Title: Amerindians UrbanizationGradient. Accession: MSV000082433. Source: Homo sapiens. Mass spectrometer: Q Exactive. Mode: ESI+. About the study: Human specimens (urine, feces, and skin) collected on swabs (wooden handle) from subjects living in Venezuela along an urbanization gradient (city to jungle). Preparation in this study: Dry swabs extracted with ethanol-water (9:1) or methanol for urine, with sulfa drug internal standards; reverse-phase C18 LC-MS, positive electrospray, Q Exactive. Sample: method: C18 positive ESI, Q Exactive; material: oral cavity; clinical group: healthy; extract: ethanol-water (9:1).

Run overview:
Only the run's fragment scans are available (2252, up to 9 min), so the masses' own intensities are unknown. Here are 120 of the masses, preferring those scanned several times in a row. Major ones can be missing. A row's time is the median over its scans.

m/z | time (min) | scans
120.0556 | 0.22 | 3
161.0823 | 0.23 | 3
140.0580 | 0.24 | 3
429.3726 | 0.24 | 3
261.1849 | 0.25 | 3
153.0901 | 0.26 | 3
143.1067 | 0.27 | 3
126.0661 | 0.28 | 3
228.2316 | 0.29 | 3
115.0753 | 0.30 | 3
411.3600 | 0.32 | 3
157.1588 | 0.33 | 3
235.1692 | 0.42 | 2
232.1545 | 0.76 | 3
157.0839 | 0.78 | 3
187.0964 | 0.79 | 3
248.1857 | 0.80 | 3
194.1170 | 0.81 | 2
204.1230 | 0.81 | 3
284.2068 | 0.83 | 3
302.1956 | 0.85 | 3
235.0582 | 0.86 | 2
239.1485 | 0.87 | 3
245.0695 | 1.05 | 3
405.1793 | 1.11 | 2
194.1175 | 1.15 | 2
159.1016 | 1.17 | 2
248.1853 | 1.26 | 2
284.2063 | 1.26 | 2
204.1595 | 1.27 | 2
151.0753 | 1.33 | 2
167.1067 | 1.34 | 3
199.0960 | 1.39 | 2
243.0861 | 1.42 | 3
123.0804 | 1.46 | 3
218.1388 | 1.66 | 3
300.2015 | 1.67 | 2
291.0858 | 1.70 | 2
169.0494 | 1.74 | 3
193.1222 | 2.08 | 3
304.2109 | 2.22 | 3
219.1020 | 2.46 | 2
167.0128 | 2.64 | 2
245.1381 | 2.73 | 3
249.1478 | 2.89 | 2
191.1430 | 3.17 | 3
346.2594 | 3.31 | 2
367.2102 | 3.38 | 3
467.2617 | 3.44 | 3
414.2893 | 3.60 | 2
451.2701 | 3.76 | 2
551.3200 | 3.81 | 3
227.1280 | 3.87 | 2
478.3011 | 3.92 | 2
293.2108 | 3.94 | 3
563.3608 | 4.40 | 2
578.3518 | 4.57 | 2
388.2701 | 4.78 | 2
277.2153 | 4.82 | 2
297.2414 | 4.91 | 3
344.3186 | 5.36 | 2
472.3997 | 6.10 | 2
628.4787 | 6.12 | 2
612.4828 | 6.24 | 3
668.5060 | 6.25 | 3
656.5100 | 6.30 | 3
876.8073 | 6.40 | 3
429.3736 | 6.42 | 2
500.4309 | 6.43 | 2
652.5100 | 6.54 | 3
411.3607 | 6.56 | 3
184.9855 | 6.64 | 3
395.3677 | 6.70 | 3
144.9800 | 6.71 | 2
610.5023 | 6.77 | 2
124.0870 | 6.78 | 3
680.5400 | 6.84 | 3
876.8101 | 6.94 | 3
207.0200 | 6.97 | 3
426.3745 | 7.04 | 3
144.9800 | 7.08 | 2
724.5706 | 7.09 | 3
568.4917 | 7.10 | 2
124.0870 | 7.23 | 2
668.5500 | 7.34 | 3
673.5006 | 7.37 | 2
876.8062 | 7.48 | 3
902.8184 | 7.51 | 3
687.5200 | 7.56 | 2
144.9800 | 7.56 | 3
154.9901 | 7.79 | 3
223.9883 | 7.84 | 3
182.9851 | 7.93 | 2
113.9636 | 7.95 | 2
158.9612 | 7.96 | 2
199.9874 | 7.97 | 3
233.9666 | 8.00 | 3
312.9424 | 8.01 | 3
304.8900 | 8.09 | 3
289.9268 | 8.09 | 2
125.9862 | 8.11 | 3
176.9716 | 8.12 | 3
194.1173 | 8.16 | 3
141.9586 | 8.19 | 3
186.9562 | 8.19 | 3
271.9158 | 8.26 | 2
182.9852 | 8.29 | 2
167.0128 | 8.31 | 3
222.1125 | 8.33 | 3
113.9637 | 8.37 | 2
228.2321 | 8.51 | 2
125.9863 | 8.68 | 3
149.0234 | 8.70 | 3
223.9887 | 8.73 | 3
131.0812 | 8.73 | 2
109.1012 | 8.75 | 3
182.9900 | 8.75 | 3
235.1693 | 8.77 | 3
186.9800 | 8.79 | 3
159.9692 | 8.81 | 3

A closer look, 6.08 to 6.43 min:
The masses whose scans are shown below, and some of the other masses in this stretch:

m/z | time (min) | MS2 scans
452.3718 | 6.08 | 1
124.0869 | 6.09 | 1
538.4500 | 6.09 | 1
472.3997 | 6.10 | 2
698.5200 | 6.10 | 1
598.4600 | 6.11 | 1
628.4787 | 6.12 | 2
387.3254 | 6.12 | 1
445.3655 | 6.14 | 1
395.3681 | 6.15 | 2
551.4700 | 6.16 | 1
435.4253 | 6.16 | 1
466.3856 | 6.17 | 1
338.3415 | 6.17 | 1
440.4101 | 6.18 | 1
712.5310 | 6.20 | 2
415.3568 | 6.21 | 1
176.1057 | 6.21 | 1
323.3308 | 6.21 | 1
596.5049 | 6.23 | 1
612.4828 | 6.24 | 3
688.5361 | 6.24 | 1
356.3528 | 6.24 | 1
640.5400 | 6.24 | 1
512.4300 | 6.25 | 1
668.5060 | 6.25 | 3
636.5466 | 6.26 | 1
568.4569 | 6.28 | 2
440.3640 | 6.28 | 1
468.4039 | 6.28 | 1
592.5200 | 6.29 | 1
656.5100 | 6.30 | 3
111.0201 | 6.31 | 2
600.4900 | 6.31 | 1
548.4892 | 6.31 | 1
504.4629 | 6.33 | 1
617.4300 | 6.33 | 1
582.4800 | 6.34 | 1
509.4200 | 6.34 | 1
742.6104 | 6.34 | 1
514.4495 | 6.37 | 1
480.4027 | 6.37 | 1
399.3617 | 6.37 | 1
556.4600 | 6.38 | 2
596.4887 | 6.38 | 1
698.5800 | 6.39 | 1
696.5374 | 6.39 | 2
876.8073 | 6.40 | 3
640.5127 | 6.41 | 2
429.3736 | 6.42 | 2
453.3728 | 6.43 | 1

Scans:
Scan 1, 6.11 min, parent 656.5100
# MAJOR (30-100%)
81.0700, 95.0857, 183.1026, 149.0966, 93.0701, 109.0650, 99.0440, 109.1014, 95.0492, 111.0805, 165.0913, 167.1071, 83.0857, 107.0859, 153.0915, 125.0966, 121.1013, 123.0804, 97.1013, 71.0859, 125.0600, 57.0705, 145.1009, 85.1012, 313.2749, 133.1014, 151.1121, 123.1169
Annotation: C37H70NO8+; most likely C37H66O8 as [M+NH4]+. No structure assigned. Class: Fatty Acyls.
Peaks: 57.0705: C4H9+; 71.0859: C5H11+; 81.0700: C6H9+; 83.0857: C6H11+; 85.1012: C6H13+; 93.0701: C7H9+; 95.0492: C6H7O+; 95.0857: C7H11+; 97.1013: C7H13+; 99.0440: C5H7O2+; 107.0859: C8H11+; 109.0650: C7H9O+; 109.1014: C8H13+; 111.0805: C7H11O+; 123.1169: C9H15+; 125.0600: C7H9O2+; 145.1009: C11H13+; 151.1121: C10H15O+; 153.0915: C9H13O2+; 165.0913: C10H13O2+; 167.1071: C10H15O2+; 183.1026: C10H15O3+; 313.2749: C19H37O3+

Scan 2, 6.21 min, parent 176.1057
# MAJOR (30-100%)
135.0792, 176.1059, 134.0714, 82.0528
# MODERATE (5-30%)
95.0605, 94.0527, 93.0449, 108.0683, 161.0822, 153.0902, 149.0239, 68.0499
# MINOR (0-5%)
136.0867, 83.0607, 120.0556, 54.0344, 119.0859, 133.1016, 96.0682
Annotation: Ion formula probably C11H14NO+. The call may need more than this one scan.

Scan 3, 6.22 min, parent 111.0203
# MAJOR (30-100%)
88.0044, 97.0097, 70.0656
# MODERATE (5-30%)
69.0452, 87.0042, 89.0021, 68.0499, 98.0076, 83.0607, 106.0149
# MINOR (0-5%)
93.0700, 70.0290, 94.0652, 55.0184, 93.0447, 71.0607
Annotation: Unknown.

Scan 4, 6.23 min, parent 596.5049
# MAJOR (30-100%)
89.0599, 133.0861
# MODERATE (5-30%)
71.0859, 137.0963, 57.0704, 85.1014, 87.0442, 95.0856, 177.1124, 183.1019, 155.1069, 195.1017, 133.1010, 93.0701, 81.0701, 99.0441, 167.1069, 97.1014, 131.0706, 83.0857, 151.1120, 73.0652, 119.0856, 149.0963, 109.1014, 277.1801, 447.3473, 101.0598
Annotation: C32H70NO8+; most likely C32H66O8 as [M+NH4]+. No structure assigned. Class: Organooxygen compounds. A better scan would help confirm this.
Peaks: 57.0704: C4H9+; 71.0859: C5H11+; 73.0652: C4H9O+; 81.0701: C6H9+; 83.0857: C6H11+; 85.1014: C6H13+; 87.0442: C4H7O2+; 93.0701: C7H9+; 95.0856: C7H11+; 97.1014: C7H13+; 99.0441: C5H7O2+; 101.0598: C5H9O2+; 109.1014: C8H13+; 119.0856: C9H11+; 131.0706: C6H11O3+; 137.0963: C9H13O+; 151.1120: C10H15O+; 155.1069: C9H15O2+; 167.1069: C10H15O2+; 183.1019: C10H15O3+; 195.1017: C11H15O3+; 277.1801: C17H25O3+
Chance of each structure for C32H66O8 [M+NH4]+: CCCCCCCCCCCCCCCCCCOCCOCCOCCOCCOCCOCCOCCO (41%); other (59%)

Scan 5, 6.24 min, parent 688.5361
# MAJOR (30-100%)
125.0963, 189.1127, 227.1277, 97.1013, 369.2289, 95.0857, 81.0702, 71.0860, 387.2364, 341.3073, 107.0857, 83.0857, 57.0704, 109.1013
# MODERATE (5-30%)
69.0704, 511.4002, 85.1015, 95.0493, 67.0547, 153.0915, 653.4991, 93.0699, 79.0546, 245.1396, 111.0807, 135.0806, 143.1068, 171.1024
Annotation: Ion formula C38H74NO9+; adduct and structure open.
Peaks: 57.0704: C4H9+; 67.0547: C5H7+; 69.0704: C5H9+; 71.0860: C5H11+; 79.0546: C6H7+; 81.0702: C6H9+; 83.0857: C6H11+; 85.1015: C6H13+; 93.0699: C7H9+; 95.0493: C6H7O+; 95.0857: C7H11+; 97.1013: C7H13+; 107.0857: C8H11+; 109.1013: C8H13+; 111.0807: C7H11O+; 143.1068: C8H15O2+; 153.0915: C9H13O2+; 171.1024: C9H15O3+; 189.1127: C9H17O4+; 227.1277: C12H19O4+; 245.1396: C12H21O5+; 369.2289: C20H33O6+; 387.2364: C20H35O7+; 511.4002: C30H55O6+; 653.4991: C38H69O8+

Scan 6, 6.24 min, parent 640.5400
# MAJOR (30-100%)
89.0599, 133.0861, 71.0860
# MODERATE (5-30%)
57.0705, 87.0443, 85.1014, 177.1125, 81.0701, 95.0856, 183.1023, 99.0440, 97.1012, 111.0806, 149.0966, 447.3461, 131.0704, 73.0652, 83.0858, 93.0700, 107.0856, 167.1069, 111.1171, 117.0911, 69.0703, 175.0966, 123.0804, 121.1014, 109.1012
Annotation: [M+NH4]+ of C34H70O9; a weak lead is CCCCCCCCCCCCCCCCCCOCCOCCOCCOCCOCCOCCOCCOCCO or something close to it. Class: Organooxygen compounds.
Peaks: 57.0705: C4H9+; 69.0703: C5H9+; 71.0860: C5H11+; 73.0652: C4H9O+; 81.0701: C6H9+; 83.0858: C6H11+; 85.1014: C6H13+; 87.0443: C4H7O2+; 93.0700: C7H9+; 95.0856: C7H11+; 97.1012: C7H13+; 99.0440: C5H7O2+; 107.0856: C8H11+; 109.1012: C8H13+; 111.0806: C7H11O+; 111.1171: C8H15+; 117.0911: C6H13O2+; 131.0704: C6H11O3+; 167.1069: C10H15O2+; 175.0966: C8H15O4+; 183.1023: C10H15O3+

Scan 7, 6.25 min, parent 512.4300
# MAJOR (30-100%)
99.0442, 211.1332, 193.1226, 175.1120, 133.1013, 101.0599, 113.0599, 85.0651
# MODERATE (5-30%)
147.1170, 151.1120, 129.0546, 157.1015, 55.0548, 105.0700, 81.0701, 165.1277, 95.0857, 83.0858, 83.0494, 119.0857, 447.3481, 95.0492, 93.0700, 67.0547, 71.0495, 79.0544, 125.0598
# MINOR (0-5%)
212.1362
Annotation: C30H58NO5+; most likely C30H54O5 as [M+NH4]+. No structure assigned.
Peaks: 55.0548: C4H7+; 67.0547: C5H7+; 71.0495: C4H7O+; 79.0544: C6H7+; 81.0701: C6H9+; 83.0494: C5H7O+; 83.0858: C6H11+; 85.0651: C5H9O+; 93.0700: C7H9+; 95.0492: C6H7O+; 95.0857: C7H11+; 99.0442: C5H7O2+; 101.0599: C5H9O2+; 105.0700: C8H9+; 113.0599: C6H9O2+; 119.0857: C9H11+; 125.0598: C7H9O2+; 129.0546: C6H9O3+; 147.1170: C11H15+; 151.1120: C10H15O+; 157.1015: C12H13+; 165.1277: C11H17O+; 175.1120: C12H15O+; 193.1226: C12H17O2+; 211.1332: C12H19O3+

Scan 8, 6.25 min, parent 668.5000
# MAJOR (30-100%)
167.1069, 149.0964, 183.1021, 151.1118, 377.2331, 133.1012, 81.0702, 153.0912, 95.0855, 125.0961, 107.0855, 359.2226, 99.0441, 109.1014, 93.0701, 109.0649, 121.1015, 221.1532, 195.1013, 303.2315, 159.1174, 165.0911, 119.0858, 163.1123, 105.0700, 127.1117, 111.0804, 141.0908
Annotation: Tentative formulas, best first: C38H71NO6P+ 0.58. Under C38H71NO6P+: peaks explained: 303.2315 C20H31O2+, 221.1532 C14H21O2+, 195.1013 C11H15O3+, 183.1021 C10H15O3+, 167.1069 C10H15O2+, 165.0911 C10H13O2+, 163.1123 C11H15O+, 159.1174 C12H15+, 153.0912 C9H13O2+, 151.1118 C10H15O+, 141.0908 C8H13O2+, 127.1117 C8H15O+, 119.0858 C9H11+, 111.0804 C7H11O+, 109.1014 C8H13+, 109.0649 C7H9O+, 107.0855 C8H11+, 105.0700 C8H9+, 99.0441 C5H7O2+, 95.0855 C7H11+, 93.0701 C7H9+, 81.0702 C6H9+.

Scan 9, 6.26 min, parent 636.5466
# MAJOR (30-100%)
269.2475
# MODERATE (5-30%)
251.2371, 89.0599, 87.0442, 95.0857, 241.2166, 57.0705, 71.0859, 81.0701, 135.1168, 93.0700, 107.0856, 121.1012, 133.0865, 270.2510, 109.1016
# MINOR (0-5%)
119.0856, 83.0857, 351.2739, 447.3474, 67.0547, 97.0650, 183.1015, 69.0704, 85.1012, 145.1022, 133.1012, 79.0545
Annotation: Fragments with one fitting formula: 109.1016 C8H13+, 107.0856 C8H11+, 95.0857 C7H11+, 93.0700 C7H9+, 89.0599 C4H9O2+, 87.0442 C4H7O2+, 81.0701 C6H9+, 71.0859 C5H11+, 57.0705 C4H9+.

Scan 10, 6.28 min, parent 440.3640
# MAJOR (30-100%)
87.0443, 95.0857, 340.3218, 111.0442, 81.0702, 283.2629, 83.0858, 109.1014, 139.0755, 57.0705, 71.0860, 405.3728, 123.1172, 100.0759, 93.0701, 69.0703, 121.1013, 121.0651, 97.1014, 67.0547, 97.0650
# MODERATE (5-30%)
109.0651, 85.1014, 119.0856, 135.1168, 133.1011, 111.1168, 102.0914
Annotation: Fragments with one fitting formula: 123.1172 C9H15+, 119.0856 C9H11+, 111.1168 C8H15+, 109.1014 C8H13+, 109.0651 C7H9O+, 97.1014 C7H13+, 95.0857 C7H11+, 93.0701 C7H9+, 87.0443 C4H7O2+, 85.1014 C6H13+, 83.0858 C6H11+, 81.0702 C6H9+, 71.0860 C5H11+, 69.0703 C5H9+, 67.0547 C5H7+, 57.0705 C4H9+.

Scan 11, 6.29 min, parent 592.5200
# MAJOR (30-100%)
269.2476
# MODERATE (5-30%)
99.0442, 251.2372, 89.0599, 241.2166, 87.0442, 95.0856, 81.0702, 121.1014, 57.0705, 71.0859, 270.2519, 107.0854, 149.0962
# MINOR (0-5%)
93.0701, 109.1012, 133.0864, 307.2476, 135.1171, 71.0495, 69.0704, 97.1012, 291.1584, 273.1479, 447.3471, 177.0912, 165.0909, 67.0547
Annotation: Fragments with one fitting formula: 107.0854 C8H11+, 95.0856 C7H11+, 89.0599 C4H9O2+, 87.0442 C4H7O2+, 81.0702 C6H9+, 71.0859 C5H11+, 57.0705 C4H9+.

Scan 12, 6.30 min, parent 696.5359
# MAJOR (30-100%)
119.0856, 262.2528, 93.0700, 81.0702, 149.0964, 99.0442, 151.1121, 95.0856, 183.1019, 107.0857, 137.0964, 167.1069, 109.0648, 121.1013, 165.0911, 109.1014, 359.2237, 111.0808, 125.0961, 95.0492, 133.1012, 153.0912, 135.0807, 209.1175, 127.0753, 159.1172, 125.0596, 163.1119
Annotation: Ion formula probably C40H74NO8+. A better scan would help confirm this.
Peaks: 81.0702: C6H9+; 93.0700: C7H9+; 95.0492: C6H7O+; 95.0856: C7H11+; 99.0442: C5H7O2+; 107.0857: C8H11+; 109.0648: C7H9O+; 109.1014: C8H13+; 111.0808: C7H11O+; 119.0856: C9H11+; 125.0596: C7H9O2+; 127.0753: C7H11O2+; 137.0964: C9H13O+; 151.1121: C10H15O+; 153.0912: C9H13O2+; 159.1172: C12H15+; 163.1119: C11H15O+; 165.0911: C10H13O2+; 167.1069: C10H15O2+; 183.1019: C10H15O3+; 209.1175: C12H17O3+; 262.2528: C18H32N+; 359.2237: C22H31O4+

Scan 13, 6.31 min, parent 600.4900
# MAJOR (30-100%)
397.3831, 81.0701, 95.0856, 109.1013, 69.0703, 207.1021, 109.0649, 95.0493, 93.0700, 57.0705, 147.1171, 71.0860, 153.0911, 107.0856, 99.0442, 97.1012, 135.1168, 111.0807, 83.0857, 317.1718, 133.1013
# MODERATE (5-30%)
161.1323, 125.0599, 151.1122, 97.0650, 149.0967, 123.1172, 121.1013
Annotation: Fragments with one fitting formula: 161.1323 C12H17+, 151.1122 C10H15O+, 147.1171 C11H15+, 123.1172 C9H15+, 109.1013 C8H13+, 107.0856 C8H11+, 97.1012 C7H13+, 95.0856 C7H11+, 93.0700 C7H9+, 83.0857 C6H11+, 81.0701 C6H9+, 71.0860 C5H11+, 69.0703 C5H9+, 57.0705 C4H9+.

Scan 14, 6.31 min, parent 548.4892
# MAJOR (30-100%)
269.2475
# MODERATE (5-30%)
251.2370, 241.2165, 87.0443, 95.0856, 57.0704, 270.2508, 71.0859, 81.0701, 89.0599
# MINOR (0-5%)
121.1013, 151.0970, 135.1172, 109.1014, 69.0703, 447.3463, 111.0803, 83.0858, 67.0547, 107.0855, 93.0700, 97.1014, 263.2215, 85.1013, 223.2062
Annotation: Fragments with one fitting formula: 95.0856 C7H11+, 89.0599 C4H9O2+, 87.0443 C4H7O2+, 81.0701 C6H9+, 71.0859 C5H11+, 57.0704 C4H9+. Tentative formulas, best first: C31H66NO6+ 0.42.

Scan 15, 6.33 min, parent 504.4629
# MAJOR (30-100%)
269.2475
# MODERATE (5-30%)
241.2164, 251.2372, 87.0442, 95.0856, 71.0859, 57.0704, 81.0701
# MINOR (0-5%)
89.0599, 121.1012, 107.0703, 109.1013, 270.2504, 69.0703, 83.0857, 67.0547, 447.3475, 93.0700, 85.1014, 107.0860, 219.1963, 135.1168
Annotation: Tentative formulas, best first: C29H62NO5+ 0.61. Top candidate: [M+NH4]+ of C29H58O5. Under C29H62NO5+: peaks explained: 269.2475 C17H33O2+, 251.2372 C17H31O+, 241.2164 C15H29O2+, 109.1013 C8H13+, 107.0703 C4H11O3+, 95.0856 C7H11+, 87.0442 C4H7O2+, 81.0701 C6H9+, 71.0859 C5H11+, 57.0704 C4H9+.

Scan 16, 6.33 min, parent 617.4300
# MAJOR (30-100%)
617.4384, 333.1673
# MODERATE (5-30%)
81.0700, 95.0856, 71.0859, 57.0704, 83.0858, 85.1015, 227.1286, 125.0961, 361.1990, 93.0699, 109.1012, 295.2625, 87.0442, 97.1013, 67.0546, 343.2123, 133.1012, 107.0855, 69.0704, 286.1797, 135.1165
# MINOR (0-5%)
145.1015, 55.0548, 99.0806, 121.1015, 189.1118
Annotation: Fragments with one fitting formula: 145.1015 C11H13+, 109.1012 C8H13+, 107.0855 C8H11+, 97.1013 C7H13+, 95.0856 C7H11+, 93.0699 C7H9+, 87.0442 C4H7O2+, 85.1015 C6H13+, 83.0858 C6H11+, 81.0700 C6H9+, 71.0859 C5H11+, 69.0704 C5H9+, 67.0546 C5H7+, 57.0704 C4H9+, 55.0548 C4H7+.

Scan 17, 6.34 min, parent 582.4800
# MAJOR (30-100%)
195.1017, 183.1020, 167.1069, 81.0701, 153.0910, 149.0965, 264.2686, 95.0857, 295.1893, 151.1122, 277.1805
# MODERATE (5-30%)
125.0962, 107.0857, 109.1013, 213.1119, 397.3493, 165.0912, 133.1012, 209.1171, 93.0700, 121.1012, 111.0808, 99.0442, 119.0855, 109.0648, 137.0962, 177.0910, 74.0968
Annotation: Fragments with one fitting formula: 151.1122 C10H15O+, 119.0855 C9H11+, 111.0808 C7H11O+, 109.1013 C8H13+, 107.0857 C8H11+, 95.0857 C7H11+, 93.0700 C7H9+, 81.0701 C6H9+, 74.0968 C4H12N+.

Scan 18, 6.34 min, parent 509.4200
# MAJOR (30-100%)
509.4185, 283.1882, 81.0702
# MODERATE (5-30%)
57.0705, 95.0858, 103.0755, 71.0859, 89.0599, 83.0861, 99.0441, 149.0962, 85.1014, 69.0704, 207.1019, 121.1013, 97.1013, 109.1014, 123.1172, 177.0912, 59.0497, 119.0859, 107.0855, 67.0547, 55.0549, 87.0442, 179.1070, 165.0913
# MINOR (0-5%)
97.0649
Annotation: Fragments with one fitting formula: 123.1172 C9H15+, 119.0859 C9H11+, 109.1014 C8H13+, 107.0855 C8H11+, 97.1013 C7H13+, 95.0858 C7H11+, 89.0599 C4H9O2+, 87.0442 C4H7O2+, 85.1014 C6H13+, 83.0861 C6H11+, 81.0702 C6H9+, 71.0859 C5H11+, 69.0704 C5H9+, 67.0547 C5H7+, 59.0497 C3H7O+, 57.0705 C4H9+, 55.0549 C4H7+.

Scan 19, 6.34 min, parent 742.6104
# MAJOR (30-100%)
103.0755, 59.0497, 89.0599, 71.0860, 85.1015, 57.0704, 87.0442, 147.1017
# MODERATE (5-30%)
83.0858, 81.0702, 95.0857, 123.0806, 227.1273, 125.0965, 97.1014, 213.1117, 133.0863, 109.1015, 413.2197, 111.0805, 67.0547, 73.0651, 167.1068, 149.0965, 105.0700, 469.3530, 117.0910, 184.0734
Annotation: Fragments with one fitting formula: 109.1015 C8H13+, 105.0700 C8H9+, 97.1014 C7H13+, 95.0857 C7H11+, 89.0599 C4H9O2+, 87.0442 C4H7O2+, 85.1015 C6H13+, 83.0858 C6H11+, 81.0702 C6H9+, 73.0651 C4H9O+, 71.0860 C5H11+, 67.0547 C5H7+, 59.0497 C3H7O+, 57.0704 C4H9+.

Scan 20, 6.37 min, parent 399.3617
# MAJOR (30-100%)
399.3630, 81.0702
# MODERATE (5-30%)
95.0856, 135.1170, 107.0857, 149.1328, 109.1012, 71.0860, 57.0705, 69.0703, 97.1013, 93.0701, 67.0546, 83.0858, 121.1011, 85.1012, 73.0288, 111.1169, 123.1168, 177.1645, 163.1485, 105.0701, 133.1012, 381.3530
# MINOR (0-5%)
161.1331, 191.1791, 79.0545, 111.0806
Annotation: Ion formula C28H47O+; adduct and structure open.
Peaks: 57.0705: C4H9+; 67.0546: C5H7+; 69.0703: C5H9+; 71.0860: C5H11+; 79.0545: C6H7+; 81.0702: C6H9+; 83.0858: C6H11+; 85.1012: C6H13+; 93.0701: C7H9+; 95.0856: C7H11+; 97.1013: C7H13+; 105.0701: C8H9+; 107.0857: C8H11+; 109.1012: C8H13+; 111.0806: C7H11O+; 111.1169: C8H15+; 123.1168: C9H15+; 149.1328: C11H17+; 161.1331: C12H17+; 163.1485: C12H19+; 177.1645: C13H21+; 191.1791: C14H23+; 381.3530: C28H45+; 399.3630: precursor

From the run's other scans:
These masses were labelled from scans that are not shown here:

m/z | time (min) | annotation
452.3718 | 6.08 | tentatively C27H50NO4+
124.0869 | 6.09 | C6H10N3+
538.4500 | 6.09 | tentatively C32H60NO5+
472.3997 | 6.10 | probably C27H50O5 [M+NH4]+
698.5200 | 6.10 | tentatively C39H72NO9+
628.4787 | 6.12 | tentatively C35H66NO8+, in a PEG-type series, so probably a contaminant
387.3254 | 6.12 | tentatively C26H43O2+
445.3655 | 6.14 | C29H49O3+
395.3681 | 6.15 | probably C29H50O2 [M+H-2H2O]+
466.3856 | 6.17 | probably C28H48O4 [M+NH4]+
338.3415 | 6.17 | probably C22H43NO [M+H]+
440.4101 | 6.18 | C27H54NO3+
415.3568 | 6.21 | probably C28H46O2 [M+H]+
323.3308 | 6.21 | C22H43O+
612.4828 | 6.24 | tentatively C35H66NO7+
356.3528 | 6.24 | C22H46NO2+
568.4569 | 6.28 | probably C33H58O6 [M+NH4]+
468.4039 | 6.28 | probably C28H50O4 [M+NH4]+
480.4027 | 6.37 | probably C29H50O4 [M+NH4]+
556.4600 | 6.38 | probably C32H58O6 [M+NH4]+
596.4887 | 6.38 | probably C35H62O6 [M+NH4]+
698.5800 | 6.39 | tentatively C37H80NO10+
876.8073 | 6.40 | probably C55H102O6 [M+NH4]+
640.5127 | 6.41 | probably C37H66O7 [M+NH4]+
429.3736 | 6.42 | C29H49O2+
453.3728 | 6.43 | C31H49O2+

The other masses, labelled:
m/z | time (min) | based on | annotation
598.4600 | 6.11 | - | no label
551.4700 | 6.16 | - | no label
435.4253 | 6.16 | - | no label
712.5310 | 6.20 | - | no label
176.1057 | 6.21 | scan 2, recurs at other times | tentatively C11H14NO+ (perhaps background, or a peak's tail)
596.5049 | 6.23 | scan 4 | probably C32H66O8 [M+NH4]+
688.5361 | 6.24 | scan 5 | C38H74NO9+
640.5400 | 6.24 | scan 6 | tentatively CCCCCCCCCCCCCCCCCCOCCOCCOCCOCCOCCOCCOCCOCCO or an isomer, C34H70O9 [M+NH4]+, usually a lab contaminant
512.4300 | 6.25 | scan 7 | probably C30H54O5 [M+NH4]+
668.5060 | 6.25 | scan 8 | no label
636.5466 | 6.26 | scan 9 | no label
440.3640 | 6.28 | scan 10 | no label
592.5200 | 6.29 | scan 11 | no label
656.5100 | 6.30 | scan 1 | probably C37H66O8 [M+NH4]+
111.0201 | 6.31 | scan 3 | no label
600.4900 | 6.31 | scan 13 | no label
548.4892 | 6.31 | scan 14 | no label
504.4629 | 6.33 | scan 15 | no label
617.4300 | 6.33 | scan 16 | no label
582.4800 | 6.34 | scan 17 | no label
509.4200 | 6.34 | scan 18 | no label
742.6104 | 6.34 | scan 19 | no label
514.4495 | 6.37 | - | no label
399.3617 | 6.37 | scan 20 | C28H47O+
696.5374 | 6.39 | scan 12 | tentatively C40H74NO8+